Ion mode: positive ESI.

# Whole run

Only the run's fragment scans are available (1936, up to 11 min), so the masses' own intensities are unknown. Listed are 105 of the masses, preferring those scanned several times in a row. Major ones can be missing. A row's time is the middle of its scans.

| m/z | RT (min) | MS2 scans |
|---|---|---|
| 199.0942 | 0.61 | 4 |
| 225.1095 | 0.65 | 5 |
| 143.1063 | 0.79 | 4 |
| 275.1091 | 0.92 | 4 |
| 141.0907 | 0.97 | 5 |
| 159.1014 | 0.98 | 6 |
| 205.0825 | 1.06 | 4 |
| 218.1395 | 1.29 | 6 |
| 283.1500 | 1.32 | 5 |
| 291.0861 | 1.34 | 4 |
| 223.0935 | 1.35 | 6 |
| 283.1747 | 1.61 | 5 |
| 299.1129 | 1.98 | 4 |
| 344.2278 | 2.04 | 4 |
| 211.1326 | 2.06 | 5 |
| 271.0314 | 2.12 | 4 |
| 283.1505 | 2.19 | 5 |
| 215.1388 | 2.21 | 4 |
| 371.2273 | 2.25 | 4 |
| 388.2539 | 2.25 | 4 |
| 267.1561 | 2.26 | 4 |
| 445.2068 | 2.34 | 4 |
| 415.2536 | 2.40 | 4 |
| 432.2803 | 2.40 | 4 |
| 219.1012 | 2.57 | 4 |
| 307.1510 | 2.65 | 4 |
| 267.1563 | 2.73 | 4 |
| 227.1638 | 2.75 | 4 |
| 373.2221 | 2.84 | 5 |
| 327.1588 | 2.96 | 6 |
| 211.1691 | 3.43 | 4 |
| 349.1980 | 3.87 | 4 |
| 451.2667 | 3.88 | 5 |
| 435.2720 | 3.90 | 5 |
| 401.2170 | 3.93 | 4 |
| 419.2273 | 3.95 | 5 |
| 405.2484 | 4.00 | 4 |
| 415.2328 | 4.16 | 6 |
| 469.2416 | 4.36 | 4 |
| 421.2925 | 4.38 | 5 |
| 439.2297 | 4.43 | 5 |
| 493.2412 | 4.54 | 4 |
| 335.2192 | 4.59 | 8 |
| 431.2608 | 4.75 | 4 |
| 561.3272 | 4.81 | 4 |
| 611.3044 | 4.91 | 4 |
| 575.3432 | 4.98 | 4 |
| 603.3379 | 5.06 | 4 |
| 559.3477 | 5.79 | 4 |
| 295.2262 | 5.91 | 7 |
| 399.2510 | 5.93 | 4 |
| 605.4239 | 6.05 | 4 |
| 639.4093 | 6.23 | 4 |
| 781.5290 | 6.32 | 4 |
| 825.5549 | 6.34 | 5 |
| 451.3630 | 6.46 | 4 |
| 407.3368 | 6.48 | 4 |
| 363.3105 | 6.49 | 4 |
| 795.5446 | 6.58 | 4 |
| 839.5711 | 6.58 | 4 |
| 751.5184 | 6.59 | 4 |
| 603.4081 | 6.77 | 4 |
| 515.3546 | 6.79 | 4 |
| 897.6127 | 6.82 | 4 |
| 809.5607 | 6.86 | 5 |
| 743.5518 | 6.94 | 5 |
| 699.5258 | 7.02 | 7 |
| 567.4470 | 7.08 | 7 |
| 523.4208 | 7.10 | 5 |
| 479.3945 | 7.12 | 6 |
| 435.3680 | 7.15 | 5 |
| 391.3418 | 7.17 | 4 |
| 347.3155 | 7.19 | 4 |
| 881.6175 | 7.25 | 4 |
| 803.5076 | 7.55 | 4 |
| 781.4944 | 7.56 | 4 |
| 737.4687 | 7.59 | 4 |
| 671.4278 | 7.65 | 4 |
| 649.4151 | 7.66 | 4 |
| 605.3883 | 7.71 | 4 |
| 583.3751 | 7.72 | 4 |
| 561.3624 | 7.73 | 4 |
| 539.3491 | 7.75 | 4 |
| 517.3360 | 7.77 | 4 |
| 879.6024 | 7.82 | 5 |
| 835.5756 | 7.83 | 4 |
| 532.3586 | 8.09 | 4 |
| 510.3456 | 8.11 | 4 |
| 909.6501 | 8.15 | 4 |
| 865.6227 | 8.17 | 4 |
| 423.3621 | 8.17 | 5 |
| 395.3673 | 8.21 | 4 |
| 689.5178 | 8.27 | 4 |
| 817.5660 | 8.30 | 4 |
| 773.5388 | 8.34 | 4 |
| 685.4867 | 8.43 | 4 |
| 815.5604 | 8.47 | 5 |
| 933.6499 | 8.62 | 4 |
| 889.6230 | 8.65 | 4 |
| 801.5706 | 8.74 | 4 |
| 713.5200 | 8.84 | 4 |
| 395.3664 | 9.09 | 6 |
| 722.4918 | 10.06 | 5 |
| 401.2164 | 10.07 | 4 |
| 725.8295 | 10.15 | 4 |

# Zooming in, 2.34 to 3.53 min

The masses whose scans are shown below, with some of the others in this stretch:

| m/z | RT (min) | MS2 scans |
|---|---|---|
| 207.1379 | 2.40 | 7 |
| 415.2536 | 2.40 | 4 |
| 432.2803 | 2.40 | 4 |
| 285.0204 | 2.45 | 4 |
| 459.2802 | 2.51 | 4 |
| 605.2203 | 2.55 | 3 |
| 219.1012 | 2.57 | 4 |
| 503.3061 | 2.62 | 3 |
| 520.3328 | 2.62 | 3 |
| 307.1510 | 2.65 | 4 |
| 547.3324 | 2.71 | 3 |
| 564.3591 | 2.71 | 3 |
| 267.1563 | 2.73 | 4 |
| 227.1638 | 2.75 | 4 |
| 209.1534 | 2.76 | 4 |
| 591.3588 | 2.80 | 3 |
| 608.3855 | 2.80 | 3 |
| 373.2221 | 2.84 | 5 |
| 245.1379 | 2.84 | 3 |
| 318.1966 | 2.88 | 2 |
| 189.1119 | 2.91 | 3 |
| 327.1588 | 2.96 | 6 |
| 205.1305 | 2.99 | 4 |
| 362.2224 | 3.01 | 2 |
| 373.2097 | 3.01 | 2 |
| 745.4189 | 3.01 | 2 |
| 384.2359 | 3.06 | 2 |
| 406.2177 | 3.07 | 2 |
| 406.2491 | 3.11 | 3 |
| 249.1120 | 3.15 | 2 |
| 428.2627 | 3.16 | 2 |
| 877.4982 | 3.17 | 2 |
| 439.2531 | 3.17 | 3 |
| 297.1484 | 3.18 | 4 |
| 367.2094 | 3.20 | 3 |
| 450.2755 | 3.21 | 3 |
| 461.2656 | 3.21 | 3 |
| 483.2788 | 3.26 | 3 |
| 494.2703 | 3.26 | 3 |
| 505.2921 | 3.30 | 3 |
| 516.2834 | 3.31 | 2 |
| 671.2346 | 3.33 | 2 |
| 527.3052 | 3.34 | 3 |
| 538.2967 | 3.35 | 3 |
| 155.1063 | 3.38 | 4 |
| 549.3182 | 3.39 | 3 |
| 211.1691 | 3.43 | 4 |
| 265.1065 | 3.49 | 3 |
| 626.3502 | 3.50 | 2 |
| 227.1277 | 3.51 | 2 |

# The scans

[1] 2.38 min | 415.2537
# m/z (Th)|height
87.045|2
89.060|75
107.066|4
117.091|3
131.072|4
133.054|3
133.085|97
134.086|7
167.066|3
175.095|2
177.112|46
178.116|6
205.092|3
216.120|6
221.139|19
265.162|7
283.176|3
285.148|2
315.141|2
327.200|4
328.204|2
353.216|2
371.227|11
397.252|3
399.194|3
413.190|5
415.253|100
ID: Neutral formula C18H38O10 ([M+H]+); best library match Nonaethylene glycol, SMILES C(COCCOCCO)OCCOCCOCCOCCOCCOCCO. A positional isomer or stereoisomer could give the same spectrum. (Organic oxygen compounds / Organooxygen compounds).
Peaks: m/z 89.060 C4H9O2+ (*CCOCCO); m/z 133.085 C6H13O3+ (*CCOCCOCCO); m/z 175.095 C8H15O4+; m/z 177.112 C8H17O4+ (*CCOCCOCCOCCO); m/z 221.139 C10H21O5+ (*CCOCCOCCOCCOCCO); m/z 327.200 C14H31O8+ (*OCCOCCOCCOCCOCCOCCOCCO); m/z 353.216 C16H33O8+ (*CCOCCOCCOCCOCCOCCOCCOCCO); m/z 371.227 C16H35O9+ loss of C2H4O; m/z 415.253 precursor

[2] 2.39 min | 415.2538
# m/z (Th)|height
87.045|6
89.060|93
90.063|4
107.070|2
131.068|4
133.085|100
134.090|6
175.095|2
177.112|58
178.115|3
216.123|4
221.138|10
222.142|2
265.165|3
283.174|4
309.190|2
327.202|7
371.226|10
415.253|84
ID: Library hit: Nonaethylene glycol; C18H38O10; [M+H]+; C(COCCOCCOCCO)OCCOCCOCCOCCOCCO. Belongs to Organooxygen compounds.
Peaks: m/z 87.045 C4H7O2+; m/z 89.060 C4H9O2+ (*CCOCCO); m/z 107.070 C4H11O3+ (*OCCOCCO); m/z 133.085 C6H13O3+ (*CCOCCOCCO); m/z 175.095 C8H15O4+; m/z 177.112 C8H17O4+ (*CCOCCOCCOCCO); m/z 221.138 C10H21O5+ (*CCOCCOCCOCCOCCO); m/z 265.165 C12H25O6+ (*CCOCCOCCOCCOCCOCCO); m/z 283.174 C12H27O7+ (*OCCOCCOCCOCCOCCOCCO); m/z 309.190 C14H29O7+ (*CCOCCOCCOCCOCCOCCOCCO); m/z 327.202 C14H31O8+ (*OCCOCCOCCOCCOCCOCCOCCO); m/z 371.226 C16H35O9+ loss of C2H4O; m/z 415.253 precursor

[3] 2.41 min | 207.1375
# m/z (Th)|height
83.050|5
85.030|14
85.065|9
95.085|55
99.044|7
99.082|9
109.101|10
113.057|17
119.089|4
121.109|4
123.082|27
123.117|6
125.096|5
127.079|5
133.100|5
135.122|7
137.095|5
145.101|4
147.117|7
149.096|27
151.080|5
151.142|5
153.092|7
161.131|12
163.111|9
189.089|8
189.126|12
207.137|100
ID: The ion is C13H19O2+.
Chance of each structure for C13H18O2 [M+H]+: CC12CCC(O)C3OC31CC=C1CCC12, p=0.10; 4-Oxo-b-ionone, CC(=O)C=CC1=C(C)C(=O)CCC1(C)C, p=0.10; 3,5,5-trimethyl-4-[(E)-3-oxobut-1-enyl]cyclohex-2-en-1-one, CC(=O)C=CC1C(C)=CC(=O)CC1(C)C, p=0.07; C=C(C)C1CCC(C)(c2ccc(C)o2)O1, p=0.05; none of these, p=0.68
Peaks: m/z 83.050 C5H7O+; m/z 85.065 C5H9O+; m/z 95.085 C7H11+; m/z 99.044 C5H7O2+; m/z 109.101 C8H13+ loss of C5H6O2; m/z 123.117 C9H15+ loss of C4H4O2; m/z 125.096 C8H13O+ loss of C5H6O; m/z 133.100 C10H13+ loss of C3H6O2; m/z 145.101 C11H13+ loss of C2H6O2; m/z 147.117 C11H15+ loss of C2H4O2; m/z 149.096 C10H13O+ loss of C3H6O; m/z 161.131 C12H17+ loss of CH2O2; m/z 163.111 C11H15O+ loss of C2H4O; m/z 189.126 C13H17O+ loss of H2O; m/z 207.137 precursor

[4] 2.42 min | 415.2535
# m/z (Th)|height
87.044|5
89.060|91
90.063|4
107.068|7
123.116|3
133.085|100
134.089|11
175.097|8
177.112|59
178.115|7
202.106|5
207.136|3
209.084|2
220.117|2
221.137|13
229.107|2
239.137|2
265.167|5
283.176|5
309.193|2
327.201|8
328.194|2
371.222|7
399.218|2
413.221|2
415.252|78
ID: Putatively Nonaethylene glycol (C18H38O10, [M+H]+): OCCOCCOCCOCCOCCOCCOCCOCCOCCO No standard was run, so an isomer is possible. Class: Organic oxygen compounds > Organooxygen compounds.
Peaks: m/z 87.044 C4H7O2+; m/z 89.060 C4H9O2+ (*CCOCCO); m/z 133.085 C6H13O3+ (*CCOCCOCCO); m/z 175.097 C8H15O4+; m/z 177.112 C8H17O4+ (*CCOCCOCCOCCO); m/z 221.137 C10H21O5+ (*CCOCCOCCOCCOCCO); m/z 283.176 C12H27O7+ (*OCCOCCOCCOCCOCCOCCO); m/z 327.201 C14H31O8+ (*OCCOCCOCCOCCOCCOCCOCCO); m/z 415.252 precursor

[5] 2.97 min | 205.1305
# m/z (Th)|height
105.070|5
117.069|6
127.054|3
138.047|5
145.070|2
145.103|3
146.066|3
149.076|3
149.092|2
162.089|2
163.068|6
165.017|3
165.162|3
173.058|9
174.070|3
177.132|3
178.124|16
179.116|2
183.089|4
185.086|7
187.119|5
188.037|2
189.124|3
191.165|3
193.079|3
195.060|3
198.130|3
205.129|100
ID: The ion is C10H18N2NaO+. This scan alone may not settle the call.

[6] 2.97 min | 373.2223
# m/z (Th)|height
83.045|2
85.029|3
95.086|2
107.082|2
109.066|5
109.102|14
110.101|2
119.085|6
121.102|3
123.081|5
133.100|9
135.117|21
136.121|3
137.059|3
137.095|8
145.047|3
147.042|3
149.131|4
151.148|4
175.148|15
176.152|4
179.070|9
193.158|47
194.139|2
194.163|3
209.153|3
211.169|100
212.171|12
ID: Tentatively CC1=C(CCC(C)OC2OC(CO)C(O)C(O)C2O)C(C)(C)CC(=O)C1 or a related isomer (C19H32O7, [M+H]+). Class: Fatty Acyls.
Peaks: m/z 119.085 C9H11+; m/z 133.100 C10H13+; m/z 135.117 C10H15+; m/z 137.095 C9H13O+; m/z 149.131 C11H17+; m/z 151.148 C11H19+; m/z 175.148 C13H19+; m/z 179.070 C10H11O3+; m/z 193.158 C13H21O+; m/z 211.169 C13H23O2+

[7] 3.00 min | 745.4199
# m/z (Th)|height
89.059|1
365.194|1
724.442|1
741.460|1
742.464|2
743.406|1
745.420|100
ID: Ion formula probably C32H66NaO17+. This scan alone may not settle the call.

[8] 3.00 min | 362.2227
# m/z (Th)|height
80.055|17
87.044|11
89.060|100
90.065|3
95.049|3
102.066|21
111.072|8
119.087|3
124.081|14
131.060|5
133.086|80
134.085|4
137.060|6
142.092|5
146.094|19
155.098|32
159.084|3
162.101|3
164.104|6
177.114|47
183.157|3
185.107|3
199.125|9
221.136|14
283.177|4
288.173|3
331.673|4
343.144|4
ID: Small ions: 133.086 C6H13O3+, 89.060 C4H9O2+, 87.044 C4H7O2+.

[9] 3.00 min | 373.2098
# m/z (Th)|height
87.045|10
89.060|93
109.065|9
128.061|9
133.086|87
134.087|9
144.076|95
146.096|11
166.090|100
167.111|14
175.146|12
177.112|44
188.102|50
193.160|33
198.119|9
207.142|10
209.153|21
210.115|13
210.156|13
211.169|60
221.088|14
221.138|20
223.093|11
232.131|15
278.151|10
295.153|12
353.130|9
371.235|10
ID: Small ions: 146.096 C10H12N+, 144.076 C5H10N3O2+, 109.065 C7H9O+.

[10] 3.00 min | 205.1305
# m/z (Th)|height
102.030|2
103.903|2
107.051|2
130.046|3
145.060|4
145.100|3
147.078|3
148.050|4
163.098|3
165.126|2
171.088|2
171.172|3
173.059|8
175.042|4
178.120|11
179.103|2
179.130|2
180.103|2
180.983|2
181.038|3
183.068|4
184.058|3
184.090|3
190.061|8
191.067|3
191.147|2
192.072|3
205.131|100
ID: The ion is C10H18N2NaO+. This scan alone may not settle the call.

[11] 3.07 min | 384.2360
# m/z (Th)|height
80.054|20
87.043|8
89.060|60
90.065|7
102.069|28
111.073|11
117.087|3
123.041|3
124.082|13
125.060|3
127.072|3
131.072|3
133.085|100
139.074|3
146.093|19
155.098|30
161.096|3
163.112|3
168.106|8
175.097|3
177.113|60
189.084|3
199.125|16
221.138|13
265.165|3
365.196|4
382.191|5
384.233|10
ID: Ion formula probably C20H34NO6+. This scan alone may not settle the call.
Peaks: m/z 87.043 C4H7O2+; m/z 89.060 C4H9O2+; m/z 133.085 C6H13O3+; m/z 177.113 C8H17O4+; m/z 221.138 C10H21O5+; m/z 384.233 precursor

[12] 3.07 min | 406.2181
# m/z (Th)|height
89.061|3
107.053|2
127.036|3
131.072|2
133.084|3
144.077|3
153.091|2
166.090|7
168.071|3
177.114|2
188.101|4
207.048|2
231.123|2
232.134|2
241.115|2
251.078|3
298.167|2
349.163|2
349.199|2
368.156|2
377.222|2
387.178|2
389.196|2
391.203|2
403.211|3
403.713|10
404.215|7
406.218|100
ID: Ion formula probably C20H33NNaO6+. Another ion of the same compound would help confirm this.

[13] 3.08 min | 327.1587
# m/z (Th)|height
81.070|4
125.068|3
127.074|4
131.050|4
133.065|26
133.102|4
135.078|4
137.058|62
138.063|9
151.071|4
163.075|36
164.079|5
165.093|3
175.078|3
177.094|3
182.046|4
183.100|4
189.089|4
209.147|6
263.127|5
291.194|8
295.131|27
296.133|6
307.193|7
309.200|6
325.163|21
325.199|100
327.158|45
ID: The ion is C20H23O4+. This scan alone may not settle the call.

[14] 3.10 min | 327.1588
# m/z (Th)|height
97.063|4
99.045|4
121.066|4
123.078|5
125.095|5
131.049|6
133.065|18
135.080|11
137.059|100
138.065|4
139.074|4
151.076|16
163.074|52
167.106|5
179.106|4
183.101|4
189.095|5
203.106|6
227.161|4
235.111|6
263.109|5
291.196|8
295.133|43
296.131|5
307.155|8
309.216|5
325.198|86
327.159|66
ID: [M+H-2H2O]+ of C20H26O6; best candidate, uncertain: Secoisolariciresinol, COc1cc(CC(CO)C(CO)Cc2ccc(O)c(OC)c2)ccc1O.
Chance of each structure: Secoisolariciresinol, COc1cc(CC(CO)C(CO)Cc2ccc(O)c(OC)c2)ccc1O as [M+H-2H2O]+, p=0.62; 3,4-Divanillyltetrahydrofuran, COc1cc(CC2COCC2Cc2ccc(O)c(OC)c2)ccc1O as [M+H-H2O]+, p=0.05; CC=Cc1cc(OC)c2c(c1)C(C)C(c1ccc(O)c(OC)c1)O2 as [M+H]+, p=0.04; none of these, p=0.29
Peaks: m/z 99.045 C5H7O2+; m/z 125.095 C8H13O+; m/z 131.049 C9H7O+; m/z 133.065 C9H9O+; m/z 135.080 C9H11O+; m/z 137.059 C8H9O2+; m/z 139.074 C8H11O2+; m/z 163.074 C10H11O2+; m/z 167.106 C10H15O2+; m/z 179.106 C11H15O2+; m/z 203.106 C13H15O2+; m/z 235.111 C17H15O+ loss of C3H8O3; m/z 295.133 C19H19O3+ loss of CH4O; m/z 327.159 precursor

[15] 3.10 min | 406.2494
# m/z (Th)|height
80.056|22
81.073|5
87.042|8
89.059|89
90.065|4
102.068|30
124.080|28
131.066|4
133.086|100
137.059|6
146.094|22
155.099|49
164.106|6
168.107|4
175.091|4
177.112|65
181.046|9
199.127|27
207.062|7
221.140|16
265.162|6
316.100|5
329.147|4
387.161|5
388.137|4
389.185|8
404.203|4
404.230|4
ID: Small ions: 133.086 C6H13O3+, 89.059 C4H9O2+.

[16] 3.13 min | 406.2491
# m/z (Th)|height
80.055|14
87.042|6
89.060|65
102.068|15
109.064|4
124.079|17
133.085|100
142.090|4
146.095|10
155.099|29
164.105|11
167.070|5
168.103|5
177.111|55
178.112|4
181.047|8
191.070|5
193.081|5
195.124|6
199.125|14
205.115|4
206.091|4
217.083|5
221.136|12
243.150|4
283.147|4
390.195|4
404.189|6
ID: Small ions: 167.070 C9H11O3+, 89.060 C4H9O2+.

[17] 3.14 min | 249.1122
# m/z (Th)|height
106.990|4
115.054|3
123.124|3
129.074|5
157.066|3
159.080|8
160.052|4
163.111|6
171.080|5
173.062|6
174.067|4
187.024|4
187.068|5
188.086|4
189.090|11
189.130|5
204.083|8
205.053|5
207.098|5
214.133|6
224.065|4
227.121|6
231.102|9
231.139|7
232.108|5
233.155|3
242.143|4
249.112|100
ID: The ion is C14H17O4+.

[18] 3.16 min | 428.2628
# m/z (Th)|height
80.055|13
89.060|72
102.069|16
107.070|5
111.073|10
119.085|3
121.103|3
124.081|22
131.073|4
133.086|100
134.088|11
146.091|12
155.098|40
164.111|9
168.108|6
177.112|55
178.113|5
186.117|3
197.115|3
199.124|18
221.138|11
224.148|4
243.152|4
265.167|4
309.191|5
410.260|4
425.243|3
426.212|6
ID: Ion formula probably C22H38NO7+. This scan alone may not settle the call.
Peaks: m/z 89.060 C4H9O2+; m/z 107.070 C4H11O3+; m/z 133.086 C6H13O3+; m/z 177.112 C8H17O4+; m/z 221.138 C10H21O5+; m/z 309.191 C14H29O7+

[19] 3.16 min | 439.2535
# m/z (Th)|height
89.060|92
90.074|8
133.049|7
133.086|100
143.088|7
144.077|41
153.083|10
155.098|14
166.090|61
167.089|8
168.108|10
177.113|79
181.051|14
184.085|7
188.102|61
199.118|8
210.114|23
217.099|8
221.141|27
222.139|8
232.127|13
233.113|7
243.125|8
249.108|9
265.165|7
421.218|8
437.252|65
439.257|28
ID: Small ions: 133.086 C6H13O3+, 89.060 C4H9O2+.

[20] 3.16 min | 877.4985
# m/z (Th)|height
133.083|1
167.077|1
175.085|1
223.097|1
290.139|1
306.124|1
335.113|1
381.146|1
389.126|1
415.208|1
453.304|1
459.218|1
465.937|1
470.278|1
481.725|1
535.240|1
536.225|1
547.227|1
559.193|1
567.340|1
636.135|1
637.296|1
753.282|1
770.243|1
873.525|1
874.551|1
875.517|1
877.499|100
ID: Ion formula probably C38H78NaO20+. Another ion of the same compound would help confirm this.

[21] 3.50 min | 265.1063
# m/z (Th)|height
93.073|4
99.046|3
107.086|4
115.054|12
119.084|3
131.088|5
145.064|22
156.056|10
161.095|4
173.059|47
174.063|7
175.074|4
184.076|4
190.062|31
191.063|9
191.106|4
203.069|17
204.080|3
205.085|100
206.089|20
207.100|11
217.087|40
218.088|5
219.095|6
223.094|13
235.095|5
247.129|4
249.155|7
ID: The ion is C14H17O5+.
Peaks: m/z 115.054 C9H7+; m/z 145.064 C10H9O+; m/z 156.056 C11H8O+•; m/z 161.095 C11H13O+; m/z 173.059 C11H9O2+ loss of C3H8O3; m/z 190.062 C11H10O3+•; m/z 203.069 C12H11O3+ loss of C2H6O2; m/z 205.085 C12H13O3+ loss of C2H4O2; m/z 207.100 C12H15O3+ loss of C2H2O2; m/z 235.095 C13H15O4+ loss of CH2O

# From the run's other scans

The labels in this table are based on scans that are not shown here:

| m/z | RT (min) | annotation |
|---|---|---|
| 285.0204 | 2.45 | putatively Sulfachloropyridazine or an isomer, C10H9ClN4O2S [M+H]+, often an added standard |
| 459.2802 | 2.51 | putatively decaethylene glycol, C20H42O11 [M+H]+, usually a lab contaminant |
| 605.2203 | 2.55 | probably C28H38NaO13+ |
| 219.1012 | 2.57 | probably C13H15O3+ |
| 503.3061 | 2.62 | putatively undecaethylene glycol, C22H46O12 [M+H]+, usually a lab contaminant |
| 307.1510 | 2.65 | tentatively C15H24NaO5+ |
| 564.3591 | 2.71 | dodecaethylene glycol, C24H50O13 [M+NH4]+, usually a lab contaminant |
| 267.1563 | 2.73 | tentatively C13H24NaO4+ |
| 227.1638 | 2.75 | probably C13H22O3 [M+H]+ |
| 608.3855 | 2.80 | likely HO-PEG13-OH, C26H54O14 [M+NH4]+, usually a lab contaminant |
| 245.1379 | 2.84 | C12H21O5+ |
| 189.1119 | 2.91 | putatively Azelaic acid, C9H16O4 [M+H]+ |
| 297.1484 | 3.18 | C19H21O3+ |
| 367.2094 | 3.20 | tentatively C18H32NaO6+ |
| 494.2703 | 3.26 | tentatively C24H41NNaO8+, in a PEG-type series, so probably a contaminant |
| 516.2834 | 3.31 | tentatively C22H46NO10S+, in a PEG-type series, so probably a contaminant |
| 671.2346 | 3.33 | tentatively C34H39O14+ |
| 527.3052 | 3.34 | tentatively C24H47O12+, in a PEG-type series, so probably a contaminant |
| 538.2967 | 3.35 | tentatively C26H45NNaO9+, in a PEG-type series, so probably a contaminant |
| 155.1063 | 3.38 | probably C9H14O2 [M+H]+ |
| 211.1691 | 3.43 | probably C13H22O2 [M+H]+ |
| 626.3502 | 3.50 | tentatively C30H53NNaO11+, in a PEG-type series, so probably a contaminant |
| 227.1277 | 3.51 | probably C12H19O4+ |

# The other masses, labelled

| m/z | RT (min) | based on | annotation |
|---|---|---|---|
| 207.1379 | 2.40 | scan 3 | C13H19O2+ |
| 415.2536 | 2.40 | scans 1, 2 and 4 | putatively Nonaethylene glycol, C18H38O10 [M+H]+, usually a lab contaminant |
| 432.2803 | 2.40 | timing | probably [M+NH4]+ of the molecule that gives 415.2536 (putatively Nonaethylene glycol), usually a lab contaminant |
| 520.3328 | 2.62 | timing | probably [M+NH4]+ of the molecule that gives 503.3061 (putatively undecaethylene glycol), usually a lab contaminant |
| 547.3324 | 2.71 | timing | probably [M+H]+ of the molecule that gives 564.3591 (dodecaethylene glycol), usually a lab contaminant |
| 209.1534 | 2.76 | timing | probably [M+H-H2O]+ of the molecule that gives 227.1638 (C13H22O3) |
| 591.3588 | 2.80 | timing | probably [M+H]+ of the molecule that gives 608.3855 (likely HO-PEG13-OH), usually a lab contaminant |
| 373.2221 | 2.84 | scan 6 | tentatively CC1=C(CCC(C)OC2OC(CO)C(O)C(O)C2O)C(C)(C)CC(=O)C1 or an isomer, C19H32O7 [M+H]+ |
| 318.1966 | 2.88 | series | likely a PEG-type polymer or detergent, one of a series with steps of C2H4O |
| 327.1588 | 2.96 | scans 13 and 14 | tentatively Secoisolariciresinol, C20H26O6 [M+H-2H2O]+ |
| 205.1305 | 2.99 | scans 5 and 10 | probably C10H18N2NaO+ |
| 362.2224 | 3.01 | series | likely a PEG-type polymer or detergent, one of a series with steps of C2H4O |
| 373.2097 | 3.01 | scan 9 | unknown |
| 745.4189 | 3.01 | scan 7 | tentatively C32H66NaO17+ |
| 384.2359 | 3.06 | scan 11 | tentatively C20H34NO6+, in a PEG-type series, so probably a contaminant |
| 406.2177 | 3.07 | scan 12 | tentatively C20H33NNaO6+, in a PEG-type series, so probably a contaminant |
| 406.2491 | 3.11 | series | likely a PEG-type polymer or detergent, one of a series with steps of C2H4O |
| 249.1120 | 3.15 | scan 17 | probably C14H17O4+ |
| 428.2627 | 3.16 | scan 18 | tentatively C22H38NO7+, in a PEG-type series, so probably a contaminant |
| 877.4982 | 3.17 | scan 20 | tentatively C38H78NaO20+ |
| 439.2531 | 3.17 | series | likely a PEG-type polymer or detergent, one of a series with steps of C2H4O |
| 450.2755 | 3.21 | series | likely a PEG-type polymer or detergent, one of a series with steps of C2H4O |
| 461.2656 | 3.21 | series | likely a PEG-type polymer or detergent, one of a series with steps of C2H4O |
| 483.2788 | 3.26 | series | likely a PEG-type polymer or detergent, one of a series with steps of C2H4O |
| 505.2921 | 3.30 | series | likely a PEG-type polymer or detergent, one of a series with steps of C2H4O |
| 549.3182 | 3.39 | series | likely a PEG-type polymer or detergent, one of a series with steps of C2H4O |
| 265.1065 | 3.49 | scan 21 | C14H17O5+ |

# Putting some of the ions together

- At 2.40 min, 2 masses probably come from one molecule, putatively Nonaethylene glycol (C18H38O10), usually a lab contaminant: 415.2536 [M+H]+ and 432.2803 [M+NH4]+.
- At 2.62 min, 2 masses probably come from one molecule, putatively undecaethylene glycol (C22H46O12), usually a lab contaminant: 503.3061 [M+H]+ and 520.3328 [M+NH4]+.
- At 2.71 min, 2 masses probably come from one molecule, dodecaethylene glycol (C24H50O13), usually a lab contaminant: 564.3591 [M+NH4]+ and 547.3324 [M+H]+.
- At 2.75 min, 2 masses probably come from one molecule, C13H22O3: 227.1638 [M+H]+ and 209.1534 [M+H-H2O]+.
- At 2.80 min, 2 masses probably come from one molecule, likely HO-PEG13-OH (C26H54O14), usually a lab contaminant: 608.3855 [M+NH4]+ and 591.3588 [M+H]+.